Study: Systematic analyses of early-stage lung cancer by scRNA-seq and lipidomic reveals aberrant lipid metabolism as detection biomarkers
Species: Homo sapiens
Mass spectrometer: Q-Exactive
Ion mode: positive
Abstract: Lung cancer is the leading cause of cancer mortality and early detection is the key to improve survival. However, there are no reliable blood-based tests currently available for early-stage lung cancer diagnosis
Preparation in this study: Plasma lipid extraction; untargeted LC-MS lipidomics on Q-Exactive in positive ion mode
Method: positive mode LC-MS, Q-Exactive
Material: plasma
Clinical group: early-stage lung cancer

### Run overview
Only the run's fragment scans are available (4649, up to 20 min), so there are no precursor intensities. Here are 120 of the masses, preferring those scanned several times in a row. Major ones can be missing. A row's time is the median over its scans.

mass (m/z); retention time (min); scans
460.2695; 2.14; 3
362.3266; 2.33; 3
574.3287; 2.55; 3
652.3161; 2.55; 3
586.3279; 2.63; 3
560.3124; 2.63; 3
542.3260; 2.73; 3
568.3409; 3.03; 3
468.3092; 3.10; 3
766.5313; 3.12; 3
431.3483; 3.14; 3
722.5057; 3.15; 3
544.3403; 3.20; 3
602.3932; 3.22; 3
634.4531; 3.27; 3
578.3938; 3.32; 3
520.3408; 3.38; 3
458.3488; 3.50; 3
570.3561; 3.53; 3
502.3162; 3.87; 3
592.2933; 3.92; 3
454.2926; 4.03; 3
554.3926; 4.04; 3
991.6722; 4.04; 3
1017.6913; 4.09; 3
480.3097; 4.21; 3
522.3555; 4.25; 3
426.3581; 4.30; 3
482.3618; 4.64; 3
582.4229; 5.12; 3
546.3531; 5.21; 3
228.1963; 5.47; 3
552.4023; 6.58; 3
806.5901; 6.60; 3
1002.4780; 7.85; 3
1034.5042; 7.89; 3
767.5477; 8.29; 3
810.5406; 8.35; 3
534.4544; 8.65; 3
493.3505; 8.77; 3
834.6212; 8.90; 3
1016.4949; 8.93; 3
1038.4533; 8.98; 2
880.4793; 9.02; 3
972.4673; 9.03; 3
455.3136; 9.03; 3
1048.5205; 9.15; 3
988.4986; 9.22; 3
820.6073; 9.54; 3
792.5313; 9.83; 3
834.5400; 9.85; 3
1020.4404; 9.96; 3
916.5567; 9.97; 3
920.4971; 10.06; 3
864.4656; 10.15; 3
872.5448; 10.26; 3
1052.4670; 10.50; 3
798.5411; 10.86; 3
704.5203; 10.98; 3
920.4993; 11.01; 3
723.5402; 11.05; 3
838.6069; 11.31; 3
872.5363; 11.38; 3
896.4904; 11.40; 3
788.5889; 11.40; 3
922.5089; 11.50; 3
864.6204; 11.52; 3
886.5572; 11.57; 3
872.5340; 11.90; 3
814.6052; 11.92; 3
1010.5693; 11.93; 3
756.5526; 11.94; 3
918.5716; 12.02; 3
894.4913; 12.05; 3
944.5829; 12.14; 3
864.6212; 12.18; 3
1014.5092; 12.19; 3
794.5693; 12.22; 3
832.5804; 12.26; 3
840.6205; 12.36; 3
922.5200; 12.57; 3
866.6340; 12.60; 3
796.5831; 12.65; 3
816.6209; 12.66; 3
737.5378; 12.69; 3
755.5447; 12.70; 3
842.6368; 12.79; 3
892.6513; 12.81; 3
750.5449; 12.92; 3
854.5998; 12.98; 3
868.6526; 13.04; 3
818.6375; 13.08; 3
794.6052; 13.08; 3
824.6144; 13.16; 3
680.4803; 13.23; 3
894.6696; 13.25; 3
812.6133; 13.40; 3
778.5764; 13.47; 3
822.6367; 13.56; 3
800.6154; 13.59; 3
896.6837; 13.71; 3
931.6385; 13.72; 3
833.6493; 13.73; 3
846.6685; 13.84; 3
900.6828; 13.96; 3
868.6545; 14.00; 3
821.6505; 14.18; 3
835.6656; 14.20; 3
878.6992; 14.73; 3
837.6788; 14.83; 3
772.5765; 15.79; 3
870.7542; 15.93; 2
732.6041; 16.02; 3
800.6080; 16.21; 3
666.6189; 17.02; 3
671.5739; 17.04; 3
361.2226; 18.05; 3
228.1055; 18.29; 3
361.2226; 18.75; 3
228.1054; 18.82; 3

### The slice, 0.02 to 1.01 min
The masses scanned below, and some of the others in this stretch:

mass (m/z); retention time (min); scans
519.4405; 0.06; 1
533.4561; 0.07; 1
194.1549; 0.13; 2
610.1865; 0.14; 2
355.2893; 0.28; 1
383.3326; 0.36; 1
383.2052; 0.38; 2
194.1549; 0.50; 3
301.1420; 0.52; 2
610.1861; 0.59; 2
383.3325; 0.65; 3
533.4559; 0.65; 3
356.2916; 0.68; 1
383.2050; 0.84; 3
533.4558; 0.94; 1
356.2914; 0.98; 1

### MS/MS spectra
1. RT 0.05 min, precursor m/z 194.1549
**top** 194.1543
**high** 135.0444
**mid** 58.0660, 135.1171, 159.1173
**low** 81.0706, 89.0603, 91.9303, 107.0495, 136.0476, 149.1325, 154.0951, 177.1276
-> C12H20NO+; most likely C12H19NO as [M+H]+. No structure assigned.

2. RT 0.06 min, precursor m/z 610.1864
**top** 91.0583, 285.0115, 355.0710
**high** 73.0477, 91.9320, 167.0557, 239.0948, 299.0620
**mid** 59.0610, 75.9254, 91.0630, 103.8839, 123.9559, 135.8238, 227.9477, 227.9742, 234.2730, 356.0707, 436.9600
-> Reads as siloxane background ion. Estimated probability 0.95.

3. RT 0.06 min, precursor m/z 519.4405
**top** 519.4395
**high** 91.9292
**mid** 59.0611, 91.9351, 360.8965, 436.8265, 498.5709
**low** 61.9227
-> The ion is C31H60NaO4+. Another ion of the same compound would help confirm this.

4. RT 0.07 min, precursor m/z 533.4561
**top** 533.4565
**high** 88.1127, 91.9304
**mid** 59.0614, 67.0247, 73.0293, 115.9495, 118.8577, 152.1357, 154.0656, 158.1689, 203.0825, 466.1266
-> The ion is C32H62NaO4+. Another ion of the same compound would help confirm this.

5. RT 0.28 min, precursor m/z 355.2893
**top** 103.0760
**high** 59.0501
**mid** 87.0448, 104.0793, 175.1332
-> C17H40NO6+; most likely C17H36O6 as [M+NH4]+. No structure assigned. The selected precursor is its M+1 isotope peak. Estimated probability 0.75.

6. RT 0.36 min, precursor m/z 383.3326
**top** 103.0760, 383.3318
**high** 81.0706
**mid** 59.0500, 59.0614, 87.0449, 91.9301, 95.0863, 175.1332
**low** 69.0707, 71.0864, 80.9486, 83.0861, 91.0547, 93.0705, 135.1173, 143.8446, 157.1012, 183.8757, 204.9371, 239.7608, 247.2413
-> By mass alone: 95.0863 C7H11+, 91.0547 C7H7+, 87.0449 C4H7O2+, 81.0706 C6H9+, 69.0707 C5H9+, 59.0614 C2H7N2+, 59.0500 C3H7O+.

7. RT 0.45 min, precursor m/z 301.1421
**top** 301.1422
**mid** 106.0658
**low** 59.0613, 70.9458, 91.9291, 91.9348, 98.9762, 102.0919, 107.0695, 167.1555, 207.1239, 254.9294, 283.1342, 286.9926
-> Precursor loses H2O to 283.1342. By mass alone: 167.1555 C10H19N2+, 106.0658 C7H8N+, 59.0613 C2H7N2+.

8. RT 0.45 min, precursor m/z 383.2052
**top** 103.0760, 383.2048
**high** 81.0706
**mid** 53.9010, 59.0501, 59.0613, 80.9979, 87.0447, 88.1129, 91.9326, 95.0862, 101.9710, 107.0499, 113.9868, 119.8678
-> Best ion formula, uncertain: C16H27N6O5+. This spectrum alone may not be enough to confirm it. Estimated probability 0.56.
Candidates for C16H26N6O5 [M+H]+, with the chance of each: 0.26 PyroGlu-Pro-Arg, NC(N)=NCCCC(NC(=O)C1CCCN1C(=O)C1CCC(=O)N1)C(=O)O; 0.74 not listed
Peak formulas, by exact mass: 383.2048 precursor; 107.0499 C7H7O+; 103.0760 C5H11O2+; 95.0862 C7H11+; 88.1129 C5H14N+; 87.0447 C4H7O2+; 81.0706 C6H9+; 80.9979 C4HO2+; 59.0613 C2H7N2+; 59.0501 C3H7O+

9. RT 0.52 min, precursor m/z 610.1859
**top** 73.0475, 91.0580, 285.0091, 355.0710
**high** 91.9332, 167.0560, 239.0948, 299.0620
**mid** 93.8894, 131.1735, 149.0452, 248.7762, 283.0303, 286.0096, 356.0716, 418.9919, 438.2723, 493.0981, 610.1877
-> Reads as siloxane background ion. Estimated probability 0.95.

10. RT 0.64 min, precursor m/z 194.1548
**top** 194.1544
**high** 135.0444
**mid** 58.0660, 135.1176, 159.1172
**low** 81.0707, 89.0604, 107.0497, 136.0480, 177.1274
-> C12H20NO+; most likely C12H19NO as [M+H]+. No structure assigned.

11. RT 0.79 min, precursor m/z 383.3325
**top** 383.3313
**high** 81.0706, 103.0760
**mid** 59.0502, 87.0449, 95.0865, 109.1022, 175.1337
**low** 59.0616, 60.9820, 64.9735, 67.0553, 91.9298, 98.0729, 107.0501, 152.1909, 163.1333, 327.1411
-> Best ion formula, uncertain: C27H43O+. This scan alone may not settle the call.

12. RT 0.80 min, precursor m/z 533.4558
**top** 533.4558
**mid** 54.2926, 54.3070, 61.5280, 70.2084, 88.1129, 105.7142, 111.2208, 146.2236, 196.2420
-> The ion is C32H62NaO4+. Another ion of the same compound would help confirm this.

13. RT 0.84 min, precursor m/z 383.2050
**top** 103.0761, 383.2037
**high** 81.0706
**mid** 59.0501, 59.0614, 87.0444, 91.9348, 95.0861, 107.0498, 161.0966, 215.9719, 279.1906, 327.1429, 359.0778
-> Best ion formula, uncertain: C16H27N6O5+. This spectrum alone may not be enough to confirm it. Estimated probability 0.68.
Candidates for C16H26N6O5 [M+H]+, with the chance of each: 0.30 PyroGlu-Pro-Arg, NC(N)=NCCCC(NC(=O)C1CCCN1C(=O)C1CCC(=O)N1)C(=O)O; 0.70 not listed
Peak formulas, by exact mass: 383.2037 precursor; 327.1429 C12H19N6O5+ (C4H8 lost); 161.0966 C11H13O+; 107.0498 C7H7O+; 103.0761 C5H11O2+; 95.0861 C7H11+; 87.0444 C4H7O2+; 81.0706 C6H9+; 59.0614 C2H7N2+; 59.0501 C3H7O+

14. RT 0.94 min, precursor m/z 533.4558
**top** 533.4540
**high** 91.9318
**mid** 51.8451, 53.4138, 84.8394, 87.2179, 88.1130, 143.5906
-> The ion is C32H62NaO4+. Another ion of the same compound would help confirm this.

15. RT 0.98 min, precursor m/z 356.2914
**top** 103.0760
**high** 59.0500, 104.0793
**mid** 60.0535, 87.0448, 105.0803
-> C17H40NO6+; most likely C17H36O6 as [M+NH4]+. No structure assigned. The selected precursor is its M+2 isotope peak. Estimated probability 0.75.

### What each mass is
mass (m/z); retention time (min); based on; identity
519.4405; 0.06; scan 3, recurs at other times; probably C31H60NaO4+ (perhaps background, or a peak's tail)
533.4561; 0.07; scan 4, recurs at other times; probably C32H62NaO4+ (perhaps background, or a peak's tail)
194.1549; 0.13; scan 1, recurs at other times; probably C12H19NO [M+H]+ (perhaps background, or a peak's tail)
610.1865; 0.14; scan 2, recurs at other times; probably a siloxane background ion (perhaps background, or a peak's tail)
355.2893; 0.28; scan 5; perhaps an isotope peak of C17H40NO6+
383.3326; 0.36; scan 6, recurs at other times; unknown (perhaps background, or a peak's tail)
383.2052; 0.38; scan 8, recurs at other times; tentatively C16H27N6O5+ (perhaps background, or a peak's tail)
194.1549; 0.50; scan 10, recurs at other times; probably C12H19NO [M+H]+ (perhaps background, or a peak's tail)
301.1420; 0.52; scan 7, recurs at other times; unknown (perhaps background, or a peak's tail)
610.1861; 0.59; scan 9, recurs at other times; probably a siloxane background ion (perhaps background, or a peak's tail)
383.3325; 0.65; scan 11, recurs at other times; tentatively C27H43O+ (perhaps background, or a peak's tail)
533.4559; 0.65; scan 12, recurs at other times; probably C32H62NaO4+ (perhaps background, or a peak's tail)
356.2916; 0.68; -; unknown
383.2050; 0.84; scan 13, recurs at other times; tentatively C16H27N6O5+ (perhaps background, or a peak's tail)
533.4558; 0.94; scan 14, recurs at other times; probably C32H62NaO4+ (perhaps background, or a peak's tail)
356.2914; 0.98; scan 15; perhaps an isotope peak of C17H40NO6+